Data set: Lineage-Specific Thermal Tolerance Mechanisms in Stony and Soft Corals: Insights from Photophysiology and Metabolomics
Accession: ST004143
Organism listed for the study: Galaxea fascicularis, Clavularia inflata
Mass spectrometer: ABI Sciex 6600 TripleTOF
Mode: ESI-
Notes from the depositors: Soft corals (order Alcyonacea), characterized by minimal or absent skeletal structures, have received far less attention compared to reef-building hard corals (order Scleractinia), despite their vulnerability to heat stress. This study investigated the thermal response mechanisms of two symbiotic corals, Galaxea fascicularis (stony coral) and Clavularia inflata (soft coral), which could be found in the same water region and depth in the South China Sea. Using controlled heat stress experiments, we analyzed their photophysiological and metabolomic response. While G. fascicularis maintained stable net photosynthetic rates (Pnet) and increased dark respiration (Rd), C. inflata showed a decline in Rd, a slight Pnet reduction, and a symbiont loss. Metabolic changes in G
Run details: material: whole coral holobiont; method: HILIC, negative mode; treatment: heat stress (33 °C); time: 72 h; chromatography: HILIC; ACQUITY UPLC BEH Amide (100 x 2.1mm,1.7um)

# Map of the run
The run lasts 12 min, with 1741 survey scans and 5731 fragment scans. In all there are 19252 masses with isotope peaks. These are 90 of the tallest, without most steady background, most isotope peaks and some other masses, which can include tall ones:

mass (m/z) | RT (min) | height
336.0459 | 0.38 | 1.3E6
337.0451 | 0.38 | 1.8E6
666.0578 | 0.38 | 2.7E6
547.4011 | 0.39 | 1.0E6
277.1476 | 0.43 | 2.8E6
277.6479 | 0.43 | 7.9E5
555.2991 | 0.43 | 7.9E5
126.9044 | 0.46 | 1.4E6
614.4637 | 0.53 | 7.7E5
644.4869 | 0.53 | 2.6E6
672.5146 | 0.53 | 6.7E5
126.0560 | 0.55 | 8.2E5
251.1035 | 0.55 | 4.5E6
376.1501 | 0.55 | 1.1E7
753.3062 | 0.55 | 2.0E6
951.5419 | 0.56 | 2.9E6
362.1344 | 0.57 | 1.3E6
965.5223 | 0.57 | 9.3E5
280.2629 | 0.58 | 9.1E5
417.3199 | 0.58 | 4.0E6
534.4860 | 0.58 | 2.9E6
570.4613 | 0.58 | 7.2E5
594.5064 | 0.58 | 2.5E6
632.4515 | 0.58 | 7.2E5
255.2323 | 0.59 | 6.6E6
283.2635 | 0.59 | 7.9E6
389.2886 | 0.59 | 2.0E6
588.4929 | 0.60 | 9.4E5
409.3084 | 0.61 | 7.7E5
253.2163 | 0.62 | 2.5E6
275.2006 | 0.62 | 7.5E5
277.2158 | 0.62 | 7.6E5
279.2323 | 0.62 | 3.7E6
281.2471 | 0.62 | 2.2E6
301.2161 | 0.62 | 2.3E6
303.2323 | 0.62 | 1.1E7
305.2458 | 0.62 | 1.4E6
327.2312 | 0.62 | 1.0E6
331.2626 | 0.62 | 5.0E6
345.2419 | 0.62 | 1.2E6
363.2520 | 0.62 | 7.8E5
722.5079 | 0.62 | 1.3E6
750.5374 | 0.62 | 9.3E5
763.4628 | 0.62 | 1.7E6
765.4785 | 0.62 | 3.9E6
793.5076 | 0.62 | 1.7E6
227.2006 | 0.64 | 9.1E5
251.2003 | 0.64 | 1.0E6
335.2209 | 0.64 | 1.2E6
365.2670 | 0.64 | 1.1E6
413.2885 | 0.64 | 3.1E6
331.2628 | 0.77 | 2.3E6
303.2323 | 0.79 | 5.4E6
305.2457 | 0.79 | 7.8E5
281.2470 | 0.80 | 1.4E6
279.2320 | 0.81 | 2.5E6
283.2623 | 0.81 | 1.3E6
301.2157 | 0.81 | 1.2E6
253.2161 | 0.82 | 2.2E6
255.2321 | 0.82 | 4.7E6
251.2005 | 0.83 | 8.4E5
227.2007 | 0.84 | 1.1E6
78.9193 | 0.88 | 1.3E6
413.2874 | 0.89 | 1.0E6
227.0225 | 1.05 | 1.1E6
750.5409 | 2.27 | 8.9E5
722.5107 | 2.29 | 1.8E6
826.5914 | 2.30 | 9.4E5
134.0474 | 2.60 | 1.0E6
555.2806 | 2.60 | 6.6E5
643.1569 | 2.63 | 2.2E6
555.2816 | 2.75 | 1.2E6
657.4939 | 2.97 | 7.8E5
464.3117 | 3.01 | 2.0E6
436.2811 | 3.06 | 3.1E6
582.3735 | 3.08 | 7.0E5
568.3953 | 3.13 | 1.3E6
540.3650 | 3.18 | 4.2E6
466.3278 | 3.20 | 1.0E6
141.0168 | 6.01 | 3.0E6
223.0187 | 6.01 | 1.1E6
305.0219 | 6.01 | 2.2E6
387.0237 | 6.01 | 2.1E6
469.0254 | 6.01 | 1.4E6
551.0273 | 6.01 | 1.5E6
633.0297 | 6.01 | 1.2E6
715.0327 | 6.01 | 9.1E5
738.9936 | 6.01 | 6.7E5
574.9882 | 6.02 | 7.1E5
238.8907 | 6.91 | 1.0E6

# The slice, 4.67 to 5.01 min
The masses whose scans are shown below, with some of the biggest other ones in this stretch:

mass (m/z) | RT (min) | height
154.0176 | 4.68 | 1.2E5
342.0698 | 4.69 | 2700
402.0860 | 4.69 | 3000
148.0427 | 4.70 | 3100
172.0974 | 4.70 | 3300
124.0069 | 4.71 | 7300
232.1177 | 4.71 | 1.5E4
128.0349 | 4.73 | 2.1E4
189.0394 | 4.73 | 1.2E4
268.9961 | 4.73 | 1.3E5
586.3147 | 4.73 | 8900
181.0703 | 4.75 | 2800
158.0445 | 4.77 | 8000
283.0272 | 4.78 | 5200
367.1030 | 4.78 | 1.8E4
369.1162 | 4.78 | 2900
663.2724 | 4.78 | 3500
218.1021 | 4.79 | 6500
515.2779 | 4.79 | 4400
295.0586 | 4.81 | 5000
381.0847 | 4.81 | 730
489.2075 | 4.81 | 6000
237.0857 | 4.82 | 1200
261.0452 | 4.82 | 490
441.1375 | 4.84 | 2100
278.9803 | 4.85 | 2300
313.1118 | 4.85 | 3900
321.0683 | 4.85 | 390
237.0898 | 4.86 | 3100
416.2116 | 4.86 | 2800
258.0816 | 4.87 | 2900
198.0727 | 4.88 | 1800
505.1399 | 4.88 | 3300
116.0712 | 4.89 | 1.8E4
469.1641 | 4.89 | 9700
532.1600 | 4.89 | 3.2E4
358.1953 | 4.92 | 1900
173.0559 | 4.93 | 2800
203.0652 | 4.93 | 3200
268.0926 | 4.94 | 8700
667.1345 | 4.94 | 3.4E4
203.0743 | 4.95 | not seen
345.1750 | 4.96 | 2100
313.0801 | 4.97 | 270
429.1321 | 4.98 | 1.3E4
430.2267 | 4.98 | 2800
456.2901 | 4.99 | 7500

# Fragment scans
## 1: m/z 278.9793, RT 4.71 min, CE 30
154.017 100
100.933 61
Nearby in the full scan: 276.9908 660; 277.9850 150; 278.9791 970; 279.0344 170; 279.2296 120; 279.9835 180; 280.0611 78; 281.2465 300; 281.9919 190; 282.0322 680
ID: Reads as inorganic or metal-containing ion. This scan alone may not settle the call. Confidence 0.78.

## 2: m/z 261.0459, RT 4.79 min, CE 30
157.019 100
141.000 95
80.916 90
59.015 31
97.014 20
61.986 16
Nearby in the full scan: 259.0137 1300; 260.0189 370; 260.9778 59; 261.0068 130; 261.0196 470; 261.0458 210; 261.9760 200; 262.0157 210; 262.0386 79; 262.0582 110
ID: Reads as inorganic or metal-containing ion. This scan alone may not settle the call. Confidence 0.78. The spectrum may be mixed.

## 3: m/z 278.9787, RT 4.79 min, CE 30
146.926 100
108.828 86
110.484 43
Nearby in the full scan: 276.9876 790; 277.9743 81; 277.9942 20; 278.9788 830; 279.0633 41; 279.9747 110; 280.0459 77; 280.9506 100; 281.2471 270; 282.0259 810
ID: Reads as inorganic or metal-containing ion. This scan alone may not settle the call. Confidence 0.78.

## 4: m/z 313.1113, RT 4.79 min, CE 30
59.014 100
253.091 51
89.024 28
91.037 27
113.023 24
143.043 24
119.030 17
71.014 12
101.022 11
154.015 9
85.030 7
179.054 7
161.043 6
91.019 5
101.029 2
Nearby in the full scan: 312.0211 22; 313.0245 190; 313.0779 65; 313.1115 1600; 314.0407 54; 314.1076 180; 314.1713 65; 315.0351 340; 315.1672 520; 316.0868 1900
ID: C11H21O10-; most likely C9H18O8 as [M+CH3COO]-. No structure assigned. Confidence 0.97.
Fragment ions: 253.091 = C9H17O8- (loss of C2H4O2) | 179.054 = C6H11O6- | 113.023 = C5H5O3- | 89.024 = C3H5O3- | 85.030 = C4H5O2- | 71.014 = C3H3O2- | 59.014 = C2H3O2-
Chance of each structure for C9H18O8 [M+CH3COO]-: OCC(O)COC1OC(CO)C(O)C(O)C1O, p=0.27 | 2-(alpha-galactosyl)glycerol, OCC(CO)OC1OC(CO)C(O)C(O)C1O, p=0.12 | 3-(2,3-dihydroxypropoxy)-6-(hydroxymethyl)oxane-2,4,5-triol, OCC(O)COC1C(O)OC(CO)C(O)C1O, p=0.07 | 6-(2,3-dihydroxypropoxymethyl)oxane-2,3,4,5-tetrol, OCC(O)COCC1OC(O)C(O)C(O)C1O, p=0.04 | CC(O)(CO)OC1OC(CO)C(O)C(O)C1O, p=0.03 | other, p=0.47

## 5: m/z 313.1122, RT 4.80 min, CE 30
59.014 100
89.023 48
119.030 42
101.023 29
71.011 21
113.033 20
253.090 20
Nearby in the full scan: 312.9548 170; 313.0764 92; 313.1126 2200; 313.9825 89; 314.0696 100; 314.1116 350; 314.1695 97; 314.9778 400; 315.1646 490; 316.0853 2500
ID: C11H21O10-; most likely C9H18O8 as [M+CH3COO]-. No structure assigned. Confidence 0.93.
Fragment ions: 253.090 = C9H17O8- (loss of C2H4O2) | 89.023 = C3H5O3- | 59.014 = C2H3O2-
Chance of each structure for C9H18O8 [M+CH3COO]-: OCC(O)COC1OC(CO)C(O)C(O)C1O, p=0.27 | 2-(alpha-galactosyl)glycerol, OCC(CO)OC1OC(CO)C(O)C(O)C1O, p=0.12 | 3-(2,3-dihydroxypropoxy)-6-(hydroxymethyl)oxane-2,4,5-triol, OCC(O)COC1C(O)OC(CO)C(O)C1O, p=0.07 | 6-(2,3-dihydroxypropoxymethyl)oxane-2,3,4,5-tetrol, OCC(O)COCC1OC(O)C(O)C(O)C1O, p=0.04 | CC(O)(CO)OC1OC(CO)C(O)C(O)C1O, p=0.03 | other, p=0.47

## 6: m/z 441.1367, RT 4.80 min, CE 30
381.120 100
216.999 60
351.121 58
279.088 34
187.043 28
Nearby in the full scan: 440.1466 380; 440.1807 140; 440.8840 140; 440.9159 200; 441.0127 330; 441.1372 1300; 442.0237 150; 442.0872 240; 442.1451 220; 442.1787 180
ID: Tentative composition C20H25O11-. This scan alone may not settle the call. Confidence 0.85.
Fragment ions: 381.120 = C18H21O9- (loss of C2H4O2) | 279.088 = C14H15O6- | 216.999 = C7H5O8-

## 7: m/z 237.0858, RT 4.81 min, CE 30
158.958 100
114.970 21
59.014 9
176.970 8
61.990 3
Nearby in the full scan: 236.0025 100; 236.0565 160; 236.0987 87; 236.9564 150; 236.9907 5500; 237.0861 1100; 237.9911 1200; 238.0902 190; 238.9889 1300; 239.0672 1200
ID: Tentative composition C11H13N2O4-. Much of the strong signal is not assigned to this ion. The spectrum may be mixed.

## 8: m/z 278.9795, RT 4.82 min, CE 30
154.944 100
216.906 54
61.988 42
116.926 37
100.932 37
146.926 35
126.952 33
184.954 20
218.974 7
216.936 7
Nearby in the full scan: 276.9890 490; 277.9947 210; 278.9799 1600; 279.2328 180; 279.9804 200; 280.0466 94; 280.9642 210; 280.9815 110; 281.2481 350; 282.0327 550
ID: Reads as inorganic or metal-containing ion. This scan alone may not settle the call. Confidence 0.78.

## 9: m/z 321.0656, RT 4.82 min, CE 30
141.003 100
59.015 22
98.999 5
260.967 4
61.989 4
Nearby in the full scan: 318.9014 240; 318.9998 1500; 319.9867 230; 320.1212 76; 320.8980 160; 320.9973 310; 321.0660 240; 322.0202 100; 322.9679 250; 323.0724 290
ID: Neutral losses: C6H12O6 to 141.003. Low-mass fragments fit 59.015 C2H3O2-. The spectrum may be mixed.

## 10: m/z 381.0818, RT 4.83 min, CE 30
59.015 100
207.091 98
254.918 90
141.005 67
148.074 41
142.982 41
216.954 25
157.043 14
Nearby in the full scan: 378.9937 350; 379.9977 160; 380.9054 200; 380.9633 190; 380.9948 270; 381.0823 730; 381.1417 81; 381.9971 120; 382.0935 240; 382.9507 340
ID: Tentative composition C17H17O10-. This ion alone may not settle the call. The spectrum may be mixed.

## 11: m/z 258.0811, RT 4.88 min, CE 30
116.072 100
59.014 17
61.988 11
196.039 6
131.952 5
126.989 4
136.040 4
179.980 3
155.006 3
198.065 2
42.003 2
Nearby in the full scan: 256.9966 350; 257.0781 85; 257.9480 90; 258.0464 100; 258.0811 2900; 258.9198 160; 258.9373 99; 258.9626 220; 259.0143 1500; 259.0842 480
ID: Low-mass fragments fit 116.072 C5H10NO2-, 59.014 C2H3O2-. Ranked ion formulas (unconfirmed): C7H16NO9- 0.39.

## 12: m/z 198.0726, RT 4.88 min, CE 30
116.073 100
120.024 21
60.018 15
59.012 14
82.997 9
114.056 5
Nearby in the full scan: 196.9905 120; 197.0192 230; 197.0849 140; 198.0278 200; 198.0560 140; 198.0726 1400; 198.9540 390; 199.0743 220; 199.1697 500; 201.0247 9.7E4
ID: Low-mass fragments fit 59.012 C2H3O2-.

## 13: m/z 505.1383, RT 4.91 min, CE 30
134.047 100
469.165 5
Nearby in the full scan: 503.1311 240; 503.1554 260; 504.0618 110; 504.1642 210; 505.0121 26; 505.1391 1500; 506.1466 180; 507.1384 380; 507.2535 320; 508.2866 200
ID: [M-H]- of C21H24FN6O6P, probably Rovafovir etalafenamide, CCOC(=O)C(C)NP(=O)(COC1C=C(F)C(n2cnc3c(N)ncnc32)O1)Oc1ccccc1. Confidence 0.72.
Chance of each structure for C21H24FN6O6P [M-H]-: Rovafovir etalafenamide, CCOC(=O)C(C)NP(=O)(COC1C=C(F)C(n2cnc3c(N)ncnc32)O1)Oc1ccccc1, p=0.72 | other, p=0.28

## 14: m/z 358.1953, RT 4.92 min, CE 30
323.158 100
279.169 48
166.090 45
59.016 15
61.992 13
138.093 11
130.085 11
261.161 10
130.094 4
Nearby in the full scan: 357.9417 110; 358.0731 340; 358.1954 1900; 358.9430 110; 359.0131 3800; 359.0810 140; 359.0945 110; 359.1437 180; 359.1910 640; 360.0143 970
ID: C16H28N3O6-; most likely C16H29N3O6 as [M-H]-. No structure assigned. Confidence 0.92. Class: Polypeptides. This scan alone may not settle the call.
Fragment ions: 323.158 = C16H23N2O5- (loss of H2O + NH3) | 279.169 = C15H23N2O3- (loss of CH5NO3) | 261.161 = C15H21N2O2- | 138.093 = C8H12NO-
Chance of each structure for C16H29N3O6 [M-H]-: Asp-Ile-Leu, CCC(C)C(NC(=O)C(N)CC(=O)O)C(=O)NC(CC(C)C)C(=O)O, p=0.04 | Asp-Ile-Ile, CCC(C)C(NC(=O)C(NC(=O)C(N)CC(=O)O)C(C)CC)C(=O)O, p=0.04 | Asp-Leu-Leu, CC(C)CC(NC(=O)C(CC(C)C)NC(=O)C(N)CC(=O)O)C(=O)O, p=0.03 | Asp-Leu-Ile, CCC(C)C(NC(=O)C(CC(C)C)NC(=O)C(N)CC(=O)O)C(=O)O, p=0.03 | other, p=0.86

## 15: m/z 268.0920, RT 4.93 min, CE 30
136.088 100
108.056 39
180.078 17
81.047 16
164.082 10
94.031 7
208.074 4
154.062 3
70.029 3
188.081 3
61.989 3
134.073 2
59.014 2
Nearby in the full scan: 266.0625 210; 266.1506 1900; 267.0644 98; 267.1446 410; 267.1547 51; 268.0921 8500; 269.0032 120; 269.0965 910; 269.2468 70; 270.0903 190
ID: C11H14N3O5- fits the precursor's mass; [M-H]- of C11H15N3O5. Structure not assigned.
Fragment ions: 180.078 = C8H10N3O2- (loss of C3H4O3) | 164.082 = C8H10N3O- | 136.088 = C7H10N3- | 108.056 = C5H6N3- | 94.031 = C5H4NO- | 81.047 = C4H5N2-

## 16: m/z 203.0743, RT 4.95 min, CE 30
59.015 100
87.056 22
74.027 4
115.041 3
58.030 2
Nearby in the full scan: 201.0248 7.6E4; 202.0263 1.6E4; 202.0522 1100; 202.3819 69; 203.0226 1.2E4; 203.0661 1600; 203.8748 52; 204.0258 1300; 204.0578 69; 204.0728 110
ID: Low-mass fragments fit 59.015 C2H3O2-. Ranked ion formulas (unconfirmed): C9H15O3S- 0.24.

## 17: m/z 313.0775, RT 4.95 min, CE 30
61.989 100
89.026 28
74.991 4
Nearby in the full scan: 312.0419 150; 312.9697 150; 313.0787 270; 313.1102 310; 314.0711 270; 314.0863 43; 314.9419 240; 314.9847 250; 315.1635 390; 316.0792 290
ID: Tentative composition C10H17O11-. This scan alone may not settle the call. Much of the strong signal is not assigned to this ion. The spectrum may be mixed.

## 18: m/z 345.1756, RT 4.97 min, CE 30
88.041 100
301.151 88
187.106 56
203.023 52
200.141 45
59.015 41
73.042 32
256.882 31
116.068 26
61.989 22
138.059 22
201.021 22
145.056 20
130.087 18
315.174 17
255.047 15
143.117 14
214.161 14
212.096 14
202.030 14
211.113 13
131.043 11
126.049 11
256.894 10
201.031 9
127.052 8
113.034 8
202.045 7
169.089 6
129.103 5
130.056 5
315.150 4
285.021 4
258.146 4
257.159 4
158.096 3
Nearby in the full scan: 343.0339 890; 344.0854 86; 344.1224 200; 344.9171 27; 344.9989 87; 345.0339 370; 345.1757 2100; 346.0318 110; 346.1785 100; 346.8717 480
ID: Tentative composition C14H25N4O6-. This scan alone may not settle the call. Confidence 0.72.
Fragment ions: 301.151 = C12H21N4O5- (loss of C2H4O) | 202.045 = C6H8N3O5- | 200.141 = C9H18N3O2- | 143.117 = C7H15N2O- | 130.087 = C6H12NO2- | 129.103 = C6H13N2O- | 127.052 = C5H7N2O2- | 113.034 = C4H5N2O2- | 88.041 = C3H6NO2- | 73.042 = C2H5N2O- | 59.015 = C2H3O2-

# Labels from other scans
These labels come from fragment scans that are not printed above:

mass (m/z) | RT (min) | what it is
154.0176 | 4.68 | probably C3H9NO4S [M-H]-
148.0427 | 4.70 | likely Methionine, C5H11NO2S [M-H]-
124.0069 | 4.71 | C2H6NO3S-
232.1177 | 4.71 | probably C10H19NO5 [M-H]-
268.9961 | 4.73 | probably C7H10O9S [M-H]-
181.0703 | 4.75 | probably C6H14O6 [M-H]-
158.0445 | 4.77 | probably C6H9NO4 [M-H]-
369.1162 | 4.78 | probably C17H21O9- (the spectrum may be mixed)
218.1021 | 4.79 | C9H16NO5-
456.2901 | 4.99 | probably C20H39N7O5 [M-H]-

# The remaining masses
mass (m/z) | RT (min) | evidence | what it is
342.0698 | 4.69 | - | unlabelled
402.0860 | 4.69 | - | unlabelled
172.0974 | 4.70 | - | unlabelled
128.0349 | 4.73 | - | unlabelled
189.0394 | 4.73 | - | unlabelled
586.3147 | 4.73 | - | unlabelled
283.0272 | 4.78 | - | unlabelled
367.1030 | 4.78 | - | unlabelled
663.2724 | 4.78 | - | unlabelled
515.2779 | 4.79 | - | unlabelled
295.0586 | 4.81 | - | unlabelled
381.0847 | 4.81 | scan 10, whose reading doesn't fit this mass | unlabelled
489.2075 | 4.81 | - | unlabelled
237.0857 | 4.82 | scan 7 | tentatively C11H13N2O4- (the spectrum may be mixed)
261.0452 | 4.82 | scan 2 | probably an inorganic or metal-containing ion
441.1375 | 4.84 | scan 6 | tentatively C20H25O11-
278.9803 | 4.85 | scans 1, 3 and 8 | probably an inorganic or metal-containing ion
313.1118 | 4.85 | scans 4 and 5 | probably C9H18O8 [M+CH3COO]-
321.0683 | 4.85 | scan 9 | unlabelled
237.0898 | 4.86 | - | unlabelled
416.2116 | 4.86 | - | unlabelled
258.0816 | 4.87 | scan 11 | unlabelled
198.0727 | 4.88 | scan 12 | unlabelled
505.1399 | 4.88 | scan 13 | likely Rovafovir etalafenamide, C21H24FN6O6P [M-H]-
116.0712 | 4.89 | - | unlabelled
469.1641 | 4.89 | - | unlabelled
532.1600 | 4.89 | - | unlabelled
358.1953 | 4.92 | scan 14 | probably C16H29N3O6 [M-H]-
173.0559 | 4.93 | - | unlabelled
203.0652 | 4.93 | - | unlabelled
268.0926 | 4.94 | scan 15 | probably C11H15N3O5 [M-H]-
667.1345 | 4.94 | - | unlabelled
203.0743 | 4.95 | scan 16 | unlabelled
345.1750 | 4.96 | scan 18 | tentatively C14H25N4O6-
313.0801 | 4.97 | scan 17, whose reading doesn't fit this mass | unlabelled
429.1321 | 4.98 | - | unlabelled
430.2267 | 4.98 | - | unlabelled